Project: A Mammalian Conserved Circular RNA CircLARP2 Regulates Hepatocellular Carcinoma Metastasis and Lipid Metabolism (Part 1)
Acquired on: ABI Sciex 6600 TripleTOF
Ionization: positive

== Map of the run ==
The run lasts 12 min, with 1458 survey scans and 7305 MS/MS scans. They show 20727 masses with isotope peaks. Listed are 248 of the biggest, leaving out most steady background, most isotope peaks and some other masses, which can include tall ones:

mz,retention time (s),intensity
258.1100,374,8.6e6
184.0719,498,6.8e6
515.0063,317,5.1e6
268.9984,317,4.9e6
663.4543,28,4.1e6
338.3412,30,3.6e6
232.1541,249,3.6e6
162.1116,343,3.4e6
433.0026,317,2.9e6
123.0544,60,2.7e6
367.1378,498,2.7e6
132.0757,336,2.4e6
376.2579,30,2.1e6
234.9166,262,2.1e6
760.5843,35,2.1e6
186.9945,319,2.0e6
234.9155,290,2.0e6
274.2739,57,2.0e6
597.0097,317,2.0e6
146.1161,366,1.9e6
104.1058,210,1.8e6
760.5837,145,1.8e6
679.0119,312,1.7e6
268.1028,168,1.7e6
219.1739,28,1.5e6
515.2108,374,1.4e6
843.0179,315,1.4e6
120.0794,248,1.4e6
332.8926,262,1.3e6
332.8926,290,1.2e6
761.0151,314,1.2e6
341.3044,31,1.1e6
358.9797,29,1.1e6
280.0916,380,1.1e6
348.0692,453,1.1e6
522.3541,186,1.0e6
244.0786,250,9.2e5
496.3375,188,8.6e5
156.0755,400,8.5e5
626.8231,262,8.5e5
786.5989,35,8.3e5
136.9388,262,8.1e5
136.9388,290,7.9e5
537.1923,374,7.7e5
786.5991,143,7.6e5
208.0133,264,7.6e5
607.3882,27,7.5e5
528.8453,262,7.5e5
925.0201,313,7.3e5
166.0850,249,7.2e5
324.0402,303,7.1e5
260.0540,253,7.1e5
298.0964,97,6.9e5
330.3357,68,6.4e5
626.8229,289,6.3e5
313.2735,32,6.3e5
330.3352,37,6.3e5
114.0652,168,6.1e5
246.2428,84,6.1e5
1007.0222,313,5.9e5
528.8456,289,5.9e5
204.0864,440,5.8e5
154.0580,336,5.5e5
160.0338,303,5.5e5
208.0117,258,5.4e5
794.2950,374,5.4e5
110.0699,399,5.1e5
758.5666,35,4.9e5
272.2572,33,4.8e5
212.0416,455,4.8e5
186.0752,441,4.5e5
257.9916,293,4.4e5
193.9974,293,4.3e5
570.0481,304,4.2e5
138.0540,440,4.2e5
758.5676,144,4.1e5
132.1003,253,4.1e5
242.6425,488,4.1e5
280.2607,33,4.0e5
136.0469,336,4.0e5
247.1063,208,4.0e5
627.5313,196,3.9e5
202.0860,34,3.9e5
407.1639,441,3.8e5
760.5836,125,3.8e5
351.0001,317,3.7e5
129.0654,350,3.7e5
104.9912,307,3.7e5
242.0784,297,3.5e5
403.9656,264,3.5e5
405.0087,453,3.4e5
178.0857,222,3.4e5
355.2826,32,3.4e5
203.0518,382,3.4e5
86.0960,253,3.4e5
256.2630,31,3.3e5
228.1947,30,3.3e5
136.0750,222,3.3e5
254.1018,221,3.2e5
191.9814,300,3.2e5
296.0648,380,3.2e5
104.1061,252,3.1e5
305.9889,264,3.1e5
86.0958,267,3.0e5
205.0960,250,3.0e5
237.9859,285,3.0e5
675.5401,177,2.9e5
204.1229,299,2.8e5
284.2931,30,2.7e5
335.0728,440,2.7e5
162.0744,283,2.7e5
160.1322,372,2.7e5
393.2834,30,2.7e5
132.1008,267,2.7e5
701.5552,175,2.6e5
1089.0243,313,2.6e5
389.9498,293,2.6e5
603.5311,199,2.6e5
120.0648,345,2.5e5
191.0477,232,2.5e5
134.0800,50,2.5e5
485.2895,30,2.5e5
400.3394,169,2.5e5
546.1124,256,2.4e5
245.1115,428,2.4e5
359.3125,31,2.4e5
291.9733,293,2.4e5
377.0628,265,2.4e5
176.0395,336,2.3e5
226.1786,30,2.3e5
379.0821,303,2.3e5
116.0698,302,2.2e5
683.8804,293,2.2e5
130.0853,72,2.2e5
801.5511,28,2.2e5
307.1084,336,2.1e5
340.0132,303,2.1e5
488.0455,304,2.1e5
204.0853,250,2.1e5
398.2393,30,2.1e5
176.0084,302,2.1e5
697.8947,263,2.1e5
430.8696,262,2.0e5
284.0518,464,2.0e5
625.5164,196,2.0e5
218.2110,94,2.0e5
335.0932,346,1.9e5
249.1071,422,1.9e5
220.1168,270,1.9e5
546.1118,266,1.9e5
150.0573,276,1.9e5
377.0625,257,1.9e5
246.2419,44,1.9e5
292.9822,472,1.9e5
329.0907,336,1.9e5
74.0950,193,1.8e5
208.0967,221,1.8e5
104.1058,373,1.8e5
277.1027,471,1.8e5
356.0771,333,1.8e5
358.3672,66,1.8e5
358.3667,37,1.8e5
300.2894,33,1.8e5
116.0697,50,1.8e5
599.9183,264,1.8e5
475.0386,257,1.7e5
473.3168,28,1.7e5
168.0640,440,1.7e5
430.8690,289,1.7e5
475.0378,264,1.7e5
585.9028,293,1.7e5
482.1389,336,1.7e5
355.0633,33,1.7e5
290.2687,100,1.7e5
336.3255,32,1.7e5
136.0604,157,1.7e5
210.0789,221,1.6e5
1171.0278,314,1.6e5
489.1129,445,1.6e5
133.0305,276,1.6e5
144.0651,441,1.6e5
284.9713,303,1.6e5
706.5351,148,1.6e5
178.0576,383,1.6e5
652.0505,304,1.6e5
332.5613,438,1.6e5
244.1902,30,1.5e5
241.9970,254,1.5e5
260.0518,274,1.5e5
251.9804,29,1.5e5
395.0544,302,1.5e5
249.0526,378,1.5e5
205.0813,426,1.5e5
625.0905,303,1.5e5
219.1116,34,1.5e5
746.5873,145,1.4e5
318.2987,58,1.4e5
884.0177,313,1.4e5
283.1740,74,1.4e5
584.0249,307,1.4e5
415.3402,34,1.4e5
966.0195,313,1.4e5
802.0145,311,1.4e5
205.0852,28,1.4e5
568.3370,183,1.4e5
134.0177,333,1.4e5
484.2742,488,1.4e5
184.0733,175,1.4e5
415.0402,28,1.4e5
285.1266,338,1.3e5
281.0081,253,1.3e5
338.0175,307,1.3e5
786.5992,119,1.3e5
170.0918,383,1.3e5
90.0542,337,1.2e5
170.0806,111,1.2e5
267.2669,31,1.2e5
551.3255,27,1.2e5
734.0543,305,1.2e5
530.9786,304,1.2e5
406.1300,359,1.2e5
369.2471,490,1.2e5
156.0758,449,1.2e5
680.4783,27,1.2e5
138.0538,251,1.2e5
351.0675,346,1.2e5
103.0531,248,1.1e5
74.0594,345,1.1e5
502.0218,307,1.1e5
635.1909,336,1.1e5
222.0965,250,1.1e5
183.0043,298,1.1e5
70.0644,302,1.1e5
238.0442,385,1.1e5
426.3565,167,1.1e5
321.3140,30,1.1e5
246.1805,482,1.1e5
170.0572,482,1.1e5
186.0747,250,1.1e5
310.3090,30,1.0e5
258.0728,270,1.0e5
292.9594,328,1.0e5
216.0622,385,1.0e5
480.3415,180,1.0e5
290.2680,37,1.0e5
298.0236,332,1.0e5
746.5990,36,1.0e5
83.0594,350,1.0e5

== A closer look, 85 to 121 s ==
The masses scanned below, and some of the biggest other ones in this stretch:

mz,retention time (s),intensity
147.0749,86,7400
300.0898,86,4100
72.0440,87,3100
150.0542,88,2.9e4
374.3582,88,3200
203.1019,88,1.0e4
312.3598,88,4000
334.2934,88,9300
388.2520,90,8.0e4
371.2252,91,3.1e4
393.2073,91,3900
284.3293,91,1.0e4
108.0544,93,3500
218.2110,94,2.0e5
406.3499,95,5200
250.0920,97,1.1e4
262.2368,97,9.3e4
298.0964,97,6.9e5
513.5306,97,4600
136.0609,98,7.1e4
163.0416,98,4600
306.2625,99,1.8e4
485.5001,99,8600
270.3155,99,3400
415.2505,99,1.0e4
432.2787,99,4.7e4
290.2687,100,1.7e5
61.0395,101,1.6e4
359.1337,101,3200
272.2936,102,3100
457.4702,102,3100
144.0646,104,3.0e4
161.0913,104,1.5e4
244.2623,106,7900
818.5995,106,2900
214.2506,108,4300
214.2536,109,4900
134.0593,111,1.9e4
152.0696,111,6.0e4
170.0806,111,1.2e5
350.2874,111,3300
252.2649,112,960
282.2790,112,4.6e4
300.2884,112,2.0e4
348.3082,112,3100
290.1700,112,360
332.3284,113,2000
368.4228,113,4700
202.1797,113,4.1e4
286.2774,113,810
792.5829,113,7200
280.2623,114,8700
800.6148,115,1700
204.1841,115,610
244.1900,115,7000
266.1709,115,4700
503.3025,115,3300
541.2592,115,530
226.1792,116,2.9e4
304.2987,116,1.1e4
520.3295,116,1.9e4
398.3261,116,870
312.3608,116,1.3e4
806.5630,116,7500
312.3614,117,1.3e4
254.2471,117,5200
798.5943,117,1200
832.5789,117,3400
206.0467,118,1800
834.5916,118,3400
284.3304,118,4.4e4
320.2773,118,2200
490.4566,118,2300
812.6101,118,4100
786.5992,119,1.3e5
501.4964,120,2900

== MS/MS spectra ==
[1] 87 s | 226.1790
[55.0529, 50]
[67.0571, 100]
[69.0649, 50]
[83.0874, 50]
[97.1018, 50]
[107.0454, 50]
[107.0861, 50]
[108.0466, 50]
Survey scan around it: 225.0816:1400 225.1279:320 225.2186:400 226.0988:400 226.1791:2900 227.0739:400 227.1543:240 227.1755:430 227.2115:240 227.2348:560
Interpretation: Best ion formula, uncertain: C13H24NO2+. This scan alone may not settle the call. Some main peaks are unassigned, so the spectrum may be mixed.

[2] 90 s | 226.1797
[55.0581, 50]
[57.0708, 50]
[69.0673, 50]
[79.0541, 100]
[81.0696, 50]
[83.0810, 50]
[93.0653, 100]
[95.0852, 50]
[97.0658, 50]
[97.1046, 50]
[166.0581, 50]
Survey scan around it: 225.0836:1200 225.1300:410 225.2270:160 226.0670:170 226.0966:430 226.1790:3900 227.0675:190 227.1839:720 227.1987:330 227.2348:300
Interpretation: Composition C13H24NO2+; not identified further.

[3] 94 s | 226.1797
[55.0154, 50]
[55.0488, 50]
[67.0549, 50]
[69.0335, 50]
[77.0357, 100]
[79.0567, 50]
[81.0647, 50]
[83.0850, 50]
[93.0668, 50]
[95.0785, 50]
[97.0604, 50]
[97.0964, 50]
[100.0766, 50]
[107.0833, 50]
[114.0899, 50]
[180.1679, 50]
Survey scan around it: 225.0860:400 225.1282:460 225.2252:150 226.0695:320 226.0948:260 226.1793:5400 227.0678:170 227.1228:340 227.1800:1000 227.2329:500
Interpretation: Best ion formula, uncertain: C13H24NO2+. This scan alone may not settle the call. Some main peaks are unassigned, so the spectrum may be mixed.

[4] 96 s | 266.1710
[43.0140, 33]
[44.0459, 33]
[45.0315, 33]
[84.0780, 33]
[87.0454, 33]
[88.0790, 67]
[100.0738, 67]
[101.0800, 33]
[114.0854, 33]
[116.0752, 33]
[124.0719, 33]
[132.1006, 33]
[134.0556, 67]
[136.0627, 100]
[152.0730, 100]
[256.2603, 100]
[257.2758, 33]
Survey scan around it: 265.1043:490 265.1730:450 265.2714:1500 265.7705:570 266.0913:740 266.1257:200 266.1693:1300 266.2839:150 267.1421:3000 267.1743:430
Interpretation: Best ion formula, uncertain: C13H25NNaO3+. This ion alone may not settle the call. Some main peaks are unassigned, so the spectrum may be mixed. The spectrum may be mixed.

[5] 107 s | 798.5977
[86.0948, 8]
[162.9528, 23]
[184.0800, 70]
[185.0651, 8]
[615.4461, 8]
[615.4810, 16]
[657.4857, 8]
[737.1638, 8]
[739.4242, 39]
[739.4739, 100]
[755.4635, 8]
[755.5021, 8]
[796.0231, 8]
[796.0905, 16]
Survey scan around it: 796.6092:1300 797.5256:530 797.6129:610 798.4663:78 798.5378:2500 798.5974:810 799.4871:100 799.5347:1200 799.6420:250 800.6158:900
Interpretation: Best ion formula, uncertain: C45H85NO8P+. This scan alone may not settle the call. The spectrum may be mixed.

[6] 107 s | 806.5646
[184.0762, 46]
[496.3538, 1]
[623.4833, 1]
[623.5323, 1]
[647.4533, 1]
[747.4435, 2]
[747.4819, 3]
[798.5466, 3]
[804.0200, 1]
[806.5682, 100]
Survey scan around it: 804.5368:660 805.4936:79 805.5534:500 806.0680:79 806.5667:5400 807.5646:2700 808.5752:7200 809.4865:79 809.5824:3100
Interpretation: C46H81NO8P+; most likely C46H80NO8P as [M+H]+. No structure assigned.
Assigned peaks:
- 806.5682 = C46H81NO8P+ (precursor)
- 184.0762 = C12H10NO+

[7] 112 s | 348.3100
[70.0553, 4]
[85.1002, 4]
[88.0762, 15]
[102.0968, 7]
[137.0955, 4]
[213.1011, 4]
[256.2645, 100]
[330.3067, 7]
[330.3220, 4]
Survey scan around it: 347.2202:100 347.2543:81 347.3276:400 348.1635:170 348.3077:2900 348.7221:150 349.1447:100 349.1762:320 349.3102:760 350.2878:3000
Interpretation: By mass alone: 88.0762 C4H10NO+. Candidate ion formulas, none certain: C19H42NO4+, score 0.68. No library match.

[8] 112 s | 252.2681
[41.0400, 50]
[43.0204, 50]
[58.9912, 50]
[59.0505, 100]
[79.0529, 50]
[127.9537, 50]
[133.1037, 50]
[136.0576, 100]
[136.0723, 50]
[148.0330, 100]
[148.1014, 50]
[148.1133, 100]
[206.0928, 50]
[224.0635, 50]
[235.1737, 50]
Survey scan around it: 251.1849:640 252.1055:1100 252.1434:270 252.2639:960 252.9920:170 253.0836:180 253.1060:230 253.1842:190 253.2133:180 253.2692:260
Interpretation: Best ion formula, uncertain: C17H34N+. Possibly formed in the source. Some main peaks are unassigned, so the spectrum may be mixed.

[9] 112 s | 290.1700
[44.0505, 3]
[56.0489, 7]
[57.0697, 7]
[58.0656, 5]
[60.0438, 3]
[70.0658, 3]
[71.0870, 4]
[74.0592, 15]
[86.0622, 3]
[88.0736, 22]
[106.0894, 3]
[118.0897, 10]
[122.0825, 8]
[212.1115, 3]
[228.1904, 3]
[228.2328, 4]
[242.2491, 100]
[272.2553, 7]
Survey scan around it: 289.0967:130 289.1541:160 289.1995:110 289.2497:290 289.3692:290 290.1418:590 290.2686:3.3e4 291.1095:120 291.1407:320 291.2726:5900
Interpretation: By mass alone: 74.0592 C3H8NO+, 58.0656 C3H8N+, 57.0697 C4H9+, 56.0489 C3H6N+. No confident formula. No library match. The spectrum may be mixed.

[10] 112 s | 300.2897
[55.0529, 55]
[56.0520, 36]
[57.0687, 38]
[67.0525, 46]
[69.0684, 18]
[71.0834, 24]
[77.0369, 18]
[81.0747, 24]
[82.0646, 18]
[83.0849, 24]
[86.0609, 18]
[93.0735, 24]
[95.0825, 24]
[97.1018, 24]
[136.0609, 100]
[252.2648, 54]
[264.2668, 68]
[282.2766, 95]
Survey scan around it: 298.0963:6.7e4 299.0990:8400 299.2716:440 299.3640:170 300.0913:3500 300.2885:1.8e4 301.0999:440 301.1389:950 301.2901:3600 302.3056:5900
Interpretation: Composition C18H38NO2+; not identified further. Some main peaks are unassigned, so the spectrum may be mixed.

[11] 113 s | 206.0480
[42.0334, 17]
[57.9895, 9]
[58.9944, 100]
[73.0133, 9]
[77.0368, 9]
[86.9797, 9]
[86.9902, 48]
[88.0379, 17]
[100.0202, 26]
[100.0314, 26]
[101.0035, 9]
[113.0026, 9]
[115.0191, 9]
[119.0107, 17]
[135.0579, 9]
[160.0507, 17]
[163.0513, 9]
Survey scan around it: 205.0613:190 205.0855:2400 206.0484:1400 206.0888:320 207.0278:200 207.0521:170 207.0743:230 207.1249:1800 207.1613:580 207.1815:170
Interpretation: C7H12NO4S+; most likely C7H11NO4S as [M+H]+. No structure assigned. This scan alone may not settle the call.
Assigned peaks:
- 100.0202 = C4H6NS+
- 88.0379 = C3H6NO2+
- 86.9902 = C3H3OS+
- 58.9944 = C2H3S+
- 42.0334 = C2H4N+
Ranked candidates for C7H11NO4S [M+H]+:
- Dacisteine, CC(=O)NC(CSC(C)=O)C(=O)O (0.27)
- something else (0.73)

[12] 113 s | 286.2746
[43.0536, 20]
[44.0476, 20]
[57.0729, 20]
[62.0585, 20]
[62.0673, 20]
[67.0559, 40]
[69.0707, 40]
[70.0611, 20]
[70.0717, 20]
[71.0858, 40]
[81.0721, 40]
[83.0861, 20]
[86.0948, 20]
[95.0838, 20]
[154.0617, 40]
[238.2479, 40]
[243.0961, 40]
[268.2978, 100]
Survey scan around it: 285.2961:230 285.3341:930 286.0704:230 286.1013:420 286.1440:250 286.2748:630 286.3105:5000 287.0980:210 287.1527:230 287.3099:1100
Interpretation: Composition C17H36NO2+; not identified further. This scan alone may not settle the call. Some main peaks are unassigned, so the spectrum may be mixed. The spectrum may be mixed.

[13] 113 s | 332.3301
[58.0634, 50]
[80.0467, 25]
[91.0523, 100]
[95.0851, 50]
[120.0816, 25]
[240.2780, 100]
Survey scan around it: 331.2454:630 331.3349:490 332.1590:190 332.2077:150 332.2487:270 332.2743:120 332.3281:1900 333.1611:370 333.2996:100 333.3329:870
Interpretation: By mass alone: 120.0816 C8H10N+, 95.0851 C7H11+. No confident formula. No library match.

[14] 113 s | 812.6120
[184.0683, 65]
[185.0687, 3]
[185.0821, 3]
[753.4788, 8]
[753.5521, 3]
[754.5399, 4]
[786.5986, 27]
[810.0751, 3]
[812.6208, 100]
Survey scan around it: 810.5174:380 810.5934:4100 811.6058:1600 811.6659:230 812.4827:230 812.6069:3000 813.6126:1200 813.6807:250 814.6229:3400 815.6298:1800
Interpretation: Best ion formula, uncertain: C46H87NO8P+.

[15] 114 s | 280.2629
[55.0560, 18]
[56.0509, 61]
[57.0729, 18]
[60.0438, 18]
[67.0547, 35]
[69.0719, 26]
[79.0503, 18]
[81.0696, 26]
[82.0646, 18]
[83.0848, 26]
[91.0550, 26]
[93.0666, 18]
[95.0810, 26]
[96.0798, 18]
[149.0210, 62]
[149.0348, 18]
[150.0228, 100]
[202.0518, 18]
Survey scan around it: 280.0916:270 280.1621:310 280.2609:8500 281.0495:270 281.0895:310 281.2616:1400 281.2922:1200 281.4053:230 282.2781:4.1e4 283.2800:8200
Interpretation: Best ion formula, uncertain: C18H34NO+. The call may need more than this one scan. Some main peaks are unassigned, so the spectrum may be mixed.

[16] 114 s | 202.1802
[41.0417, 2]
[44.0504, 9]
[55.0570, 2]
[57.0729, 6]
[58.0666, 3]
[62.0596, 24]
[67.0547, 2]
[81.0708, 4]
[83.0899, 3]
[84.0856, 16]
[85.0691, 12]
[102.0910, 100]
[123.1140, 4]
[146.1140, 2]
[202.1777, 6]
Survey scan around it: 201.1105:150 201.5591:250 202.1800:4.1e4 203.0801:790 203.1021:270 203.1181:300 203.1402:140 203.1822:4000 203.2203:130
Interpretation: Best ion formula, uncertain: C11H24NO2+. The call may need more than this one scan.
Assigned peaks:
- 202.1777 = C11H24NO2+ (precursor)
- 102.0910 = C5H12NO+
- 81.0708 = C6H9+
- 62.0596 = C2H8NO+
- 44.0504 = C2H6N+
Ranked candidates for C11H23NO2 [M+H]+:
- 4-Hydroxy-1-(2-hydroxyethyl)-2,2,6,6-tetramethylpiperidine, CC1(C)CC(O)CC(C)(C)N1CCO (0.49)
- 1-(2-hydroxyethyl)-2,2,5,6-tetramethylpiperidin-4-ol, CC1C(O)CC(C)(C)N(CCO)C1C (0.03)
- something else (0.48)

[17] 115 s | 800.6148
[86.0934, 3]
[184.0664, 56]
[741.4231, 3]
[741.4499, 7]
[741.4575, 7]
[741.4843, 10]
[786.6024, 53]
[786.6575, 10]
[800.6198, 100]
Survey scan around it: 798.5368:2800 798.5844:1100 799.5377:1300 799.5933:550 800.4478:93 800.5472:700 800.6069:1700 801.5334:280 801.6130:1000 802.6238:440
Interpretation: Best ion formula, uncertain: C45H87NO8P+.

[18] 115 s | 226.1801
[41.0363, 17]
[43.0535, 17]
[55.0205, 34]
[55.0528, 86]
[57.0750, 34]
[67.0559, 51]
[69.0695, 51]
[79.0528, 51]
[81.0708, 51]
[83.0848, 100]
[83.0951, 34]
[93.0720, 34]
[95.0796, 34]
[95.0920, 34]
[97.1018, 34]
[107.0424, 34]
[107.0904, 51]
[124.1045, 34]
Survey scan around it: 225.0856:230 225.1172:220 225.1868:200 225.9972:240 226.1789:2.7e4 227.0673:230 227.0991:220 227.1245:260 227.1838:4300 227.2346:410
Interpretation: Best ion formula, uncertain: C13H24NO2+. Some main peaks are unassigned, so the spectrum may be mixed.

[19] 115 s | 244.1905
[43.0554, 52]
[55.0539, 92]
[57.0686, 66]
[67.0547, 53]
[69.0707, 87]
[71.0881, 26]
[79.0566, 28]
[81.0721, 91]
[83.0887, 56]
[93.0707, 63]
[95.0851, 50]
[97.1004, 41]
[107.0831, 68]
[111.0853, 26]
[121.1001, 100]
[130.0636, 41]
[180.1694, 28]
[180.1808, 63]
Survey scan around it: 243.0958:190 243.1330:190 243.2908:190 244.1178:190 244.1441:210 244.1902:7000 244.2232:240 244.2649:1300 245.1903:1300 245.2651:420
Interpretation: C13H26NO3+; most likely C13H25NO3 as [M+H]+. No structure assigned.

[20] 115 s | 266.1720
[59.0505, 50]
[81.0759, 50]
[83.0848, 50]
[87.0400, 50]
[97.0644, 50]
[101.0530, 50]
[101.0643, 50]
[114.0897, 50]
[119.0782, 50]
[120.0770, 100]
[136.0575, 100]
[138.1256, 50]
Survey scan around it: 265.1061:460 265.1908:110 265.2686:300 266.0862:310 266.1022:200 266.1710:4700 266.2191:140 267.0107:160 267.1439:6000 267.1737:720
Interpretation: Comes out with scan 19, and the two masses fit one molecule, C13H25NO3, as [M+H]+ there and [M+Na]+ here. That would make the ion C13H25NNaO3+.

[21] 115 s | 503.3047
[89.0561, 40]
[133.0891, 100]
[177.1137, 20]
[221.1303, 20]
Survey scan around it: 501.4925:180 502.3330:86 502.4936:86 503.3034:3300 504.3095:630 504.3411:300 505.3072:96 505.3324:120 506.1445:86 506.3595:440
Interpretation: Best ion formula, uncertain: C22H47O12+. Some main peaks are unassigned, so the spectrum may be mixed.

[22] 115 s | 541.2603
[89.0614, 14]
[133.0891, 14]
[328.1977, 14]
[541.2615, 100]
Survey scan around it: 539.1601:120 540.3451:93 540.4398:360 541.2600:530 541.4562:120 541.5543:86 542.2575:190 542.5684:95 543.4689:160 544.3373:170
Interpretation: Comes out with scan 21, and the two masses fit one molecule, C22H46O12, as [M+H]+ there and [M+K]+ here. So this ion is probably C22H46KO12+.

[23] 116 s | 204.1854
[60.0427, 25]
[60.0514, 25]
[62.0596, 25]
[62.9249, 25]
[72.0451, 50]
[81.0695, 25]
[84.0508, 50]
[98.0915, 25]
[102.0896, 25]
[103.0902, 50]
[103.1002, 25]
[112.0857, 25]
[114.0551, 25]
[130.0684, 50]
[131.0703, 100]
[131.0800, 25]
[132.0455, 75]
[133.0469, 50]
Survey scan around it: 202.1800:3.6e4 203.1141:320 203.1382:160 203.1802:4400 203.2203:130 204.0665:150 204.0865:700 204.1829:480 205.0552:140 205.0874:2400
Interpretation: No confident formula. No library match. The spectrum may be mixed.

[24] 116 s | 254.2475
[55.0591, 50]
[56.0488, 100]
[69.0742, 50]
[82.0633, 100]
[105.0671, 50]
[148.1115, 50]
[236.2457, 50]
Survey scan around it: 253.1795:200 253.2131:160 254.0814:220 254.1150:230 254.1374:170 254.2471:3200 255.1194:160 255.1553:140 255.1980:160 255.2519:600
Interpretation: Composition C16H32NO+; not identified further. This scan alone may not settle the call. Some main peaks are unassigned, so the spectrum may be mixed.

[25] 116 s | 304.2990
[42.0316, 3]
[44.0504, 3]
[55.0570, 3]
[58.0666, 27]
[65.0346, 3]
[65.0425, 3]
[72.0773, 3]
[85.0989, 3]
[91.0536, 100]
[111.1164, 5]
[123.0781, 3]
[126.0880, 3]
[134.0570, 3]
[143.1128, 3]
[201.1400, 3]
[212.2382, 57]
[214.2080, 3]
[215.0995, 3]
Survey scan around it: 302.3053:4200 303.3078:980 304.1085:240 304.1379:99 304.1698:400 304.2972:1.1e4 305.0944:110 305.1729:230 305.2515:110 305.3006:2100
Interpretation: Composition C21H38N+; not identified further. Class: Benzene and substituted derivatives. This scan alone may not settle the call.
Assigned peaks:
- 212.2382 = C14H30N+ loss of C7H8
- 111.1164 = C8H15+
- 91.0536 = C7H7+

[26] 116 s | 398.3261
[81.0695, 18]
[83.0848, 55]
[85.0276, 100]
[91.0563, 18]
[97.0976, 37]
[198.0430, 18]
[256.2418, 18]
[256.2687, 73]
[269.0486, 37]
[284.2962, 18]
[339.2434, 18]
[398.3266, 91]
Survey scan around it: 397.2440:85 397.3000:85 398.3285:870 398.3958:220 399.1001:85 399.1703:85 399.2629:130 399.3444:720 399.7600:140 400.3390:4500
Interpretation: Best ion formula, uncertain: C23H44NO4+.

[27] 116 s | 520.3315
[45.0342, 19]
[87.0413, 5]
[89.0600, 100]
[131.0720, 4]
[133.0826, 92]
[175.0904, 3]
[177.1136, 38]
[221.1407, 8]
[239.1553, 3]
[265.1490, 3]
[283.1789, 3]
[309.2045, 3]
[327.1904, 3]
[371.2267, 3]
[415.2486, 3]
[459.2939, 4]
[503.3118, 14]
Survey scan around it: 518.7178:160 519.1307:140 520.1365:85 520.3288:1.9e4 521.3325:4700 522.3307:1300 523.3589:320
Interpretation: Comes out with scan 21, and the two masses fit one molecule, C22H46O12, as [M+H]+ there and [M+NH4]+ here. The ion is then C22H50NO12+.
Assigned peaks:
- 89.0600 = C4H9O2+
- 45.0342 = C2H5O+

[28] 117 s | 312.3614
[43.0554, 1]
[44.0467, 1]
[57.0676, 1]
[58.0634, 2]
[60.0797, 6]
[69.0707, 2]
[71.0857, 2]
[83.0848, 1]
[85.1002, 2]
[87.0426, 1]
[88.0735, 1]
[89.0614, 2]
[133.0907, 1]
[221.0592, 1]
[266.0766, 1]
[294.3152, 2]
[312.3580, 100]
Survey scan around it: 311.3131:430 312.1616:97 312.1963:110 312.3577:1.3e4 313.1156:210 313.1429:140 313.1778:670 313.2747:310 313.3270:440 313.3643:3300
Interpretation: By mass alone: 87.0426 C4H7O2+, 85.1002 C6H13+, 83.0848 C6H11+, 71.0857 C5H11+, 69.0707 C5H9+, 60.0797 C3H10N+, 43.0554 C3H7+. No confident formula. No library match.

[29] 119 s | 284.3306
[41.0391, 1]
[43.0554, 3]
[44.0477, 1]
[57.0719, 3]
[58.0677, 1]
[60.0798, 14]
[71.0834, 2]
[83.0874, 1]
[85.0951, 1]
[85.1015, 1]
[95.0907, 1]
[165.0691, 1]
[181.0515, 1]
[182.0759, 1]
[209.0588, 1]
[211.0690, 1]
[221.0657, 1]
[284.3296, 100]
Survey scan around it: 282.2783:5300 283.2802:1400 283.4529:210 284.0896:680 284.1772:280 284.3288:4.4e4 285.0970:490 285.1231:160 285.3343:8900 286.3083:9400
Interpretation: C19H42N+; most likely C19H42N as [M]+. No structure assigned. This scan alone may not settle the call.
Assigned peaks:
- 284.3296 = C19H42N+ (precursor)
- 85.1015 = C6H13+
- 60.0798 = C3H10N+
- 43.0554 = C3H7+
- 41.0391 = C3H5+
Ranked candidates for C19H42N [M]+:
- cetrimonium, CCCCCCCCCCCCCCCC[N+](C)(C)C (0.16)
- something else (0.84)

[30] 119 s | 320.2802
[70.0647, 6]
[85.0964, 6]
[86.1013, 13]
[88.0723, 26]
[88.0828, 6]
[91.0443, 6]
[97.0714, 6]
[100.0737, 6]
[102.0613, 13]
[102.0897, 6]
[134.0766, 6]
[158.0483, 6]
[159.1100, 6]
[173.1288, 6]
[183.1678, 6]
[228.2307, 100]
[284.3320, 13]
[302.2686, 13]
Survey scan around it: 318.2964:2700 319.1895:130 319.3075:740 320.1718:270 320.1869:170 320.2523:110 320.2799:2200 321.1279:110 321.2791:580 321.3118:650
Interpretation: Mass differences fit H2O to 302.2686. By mass alone: 70.0647 C4H8N+. Candidate ion formulas, none certain: C17H38NO4+, score 0.16. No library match.

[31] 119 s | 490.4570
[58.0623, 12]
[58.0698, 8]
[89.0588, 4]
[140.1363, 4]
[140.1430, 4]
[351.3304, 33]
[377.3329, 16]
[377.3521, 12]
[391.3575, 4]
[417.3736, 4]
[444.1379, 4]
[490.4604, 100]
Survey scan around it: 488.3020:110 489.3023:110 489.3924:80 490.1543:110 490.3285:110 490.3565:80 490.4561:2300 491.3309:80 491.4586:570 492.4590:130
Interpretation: By mass alone: 140.1430 C9H18N+, 89.0588 C4H9O2+. No confident formula. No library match.

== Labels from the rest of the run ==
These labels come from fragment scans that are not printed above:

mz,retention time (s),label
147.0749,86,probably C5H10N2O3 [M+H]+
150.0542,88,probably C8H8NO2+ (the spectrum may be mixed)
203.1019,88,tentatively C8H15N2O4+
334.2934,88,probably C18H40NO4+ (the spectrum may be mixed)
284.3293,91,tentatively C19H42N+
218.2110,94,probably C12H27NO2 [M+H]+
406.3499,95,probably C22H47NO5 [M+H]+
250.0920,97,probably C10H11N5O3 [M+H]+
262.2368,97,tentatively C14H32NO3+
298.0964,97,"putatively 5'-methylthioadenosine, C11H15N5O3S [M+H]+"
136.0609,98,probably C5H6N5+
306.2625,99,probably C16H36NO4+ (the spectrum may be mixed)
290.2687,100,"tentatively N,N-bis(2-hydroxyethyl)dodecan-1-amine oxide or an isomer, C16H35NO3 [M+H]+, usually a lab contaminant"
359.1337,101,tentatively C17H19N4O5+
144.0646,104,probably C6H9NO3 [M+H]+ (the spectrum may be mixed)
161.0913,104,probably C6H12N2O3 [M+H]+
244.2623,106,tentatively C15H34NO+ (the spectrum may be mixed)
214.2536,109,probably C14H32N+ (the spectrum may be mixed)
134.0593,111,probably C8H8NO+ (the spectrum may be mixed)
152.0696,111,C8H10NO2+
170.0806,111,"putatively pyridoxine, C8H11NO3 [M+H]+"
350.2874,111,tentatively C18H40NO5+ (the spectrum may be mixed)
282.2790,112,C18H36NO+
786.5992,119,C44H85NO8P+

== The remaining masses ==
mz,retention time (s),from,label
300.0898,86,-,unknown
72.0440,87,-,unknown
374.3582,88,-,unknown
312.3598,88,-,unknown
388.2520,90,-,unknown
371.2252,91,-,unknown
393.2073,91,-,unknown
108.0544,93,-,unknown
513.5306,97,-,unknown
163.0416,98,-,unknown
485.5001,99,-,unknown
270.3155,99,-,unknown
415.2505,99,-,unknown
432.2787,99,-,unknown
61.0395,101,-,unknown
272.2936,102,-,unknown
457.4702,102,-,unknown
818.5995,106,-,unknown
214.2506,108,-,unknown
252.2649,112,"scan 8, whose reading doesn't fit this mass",unknown
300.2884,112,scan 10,probably C18H38NO2+ (the spectrum may be mixed)
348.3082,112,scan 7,unknown
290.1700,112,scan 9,unknown
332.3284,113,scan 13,unknown
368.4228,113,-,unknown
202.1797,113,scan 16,tentatively C11H24NO2+
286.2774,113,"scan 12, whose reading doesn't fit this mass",unknown
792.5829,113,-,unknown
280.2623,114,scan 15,tentatively C18H34NO+ (the spectrum may be mixed)
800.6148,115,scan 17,tentatively C45H87NO8P+
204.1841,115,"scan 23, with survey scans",probably an isotope peak of 202.1797
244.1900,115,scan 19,probably C13H25NO3 [M+H]+
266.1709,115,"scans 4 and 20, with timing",probably [M+Na]+ of the molecule that gives 244.1900 (C13H25NO3)
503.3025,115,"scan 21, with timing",probably [M+H]+ of the molecule that gives 520.3295 (C22H46O12)
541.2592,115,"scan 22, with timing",probably [M+K]+ of the molecule that gives 520.3295 (C22H46O12)
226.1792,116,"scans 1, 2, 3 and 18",tentatively C13H24NO2+ (the spectrum may be mixed)
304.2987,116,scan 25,probably C21H38N+
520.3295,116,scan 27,"C22H50NO12+, which with 503.3025 and 541.2592 fits [M+NH4]+ of C22H46O12"
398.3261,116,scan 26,tentatively C23H44NO4+
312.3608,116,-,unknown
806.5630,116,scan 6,probably C46H80NO8P [M+H]+
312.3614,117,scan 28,unknown
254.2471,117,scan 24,probably C16H32NO+ (the spectrum may be mixed)
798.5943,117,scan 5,tentatively C45H85NO8P+ (the spectrum may be mixed)
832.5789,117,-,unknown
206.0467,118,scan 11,probably C7H11NO4S [M+H]+
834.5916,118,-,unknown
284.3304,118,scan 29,probably C19H42N [M]+
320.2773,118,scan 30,unknown
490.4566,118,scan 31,unknown
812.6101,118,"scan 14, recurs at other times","tentatively C46H87NO8P+ (perhaps background, or a peak's tail)"
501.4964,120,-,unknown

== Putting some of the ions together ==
- At 115 s, 2 masses probably come from one molecule, C13H25NO3: 244.1900 [M+H]+ and 266.1709 [M+Na]+.
- At 116 s, 3 masses probably come from one molecule, C22H46O12: 520.3295 [M+NH4]+, 503.3025 [M+H]+ and 541.2592 [M+K]+.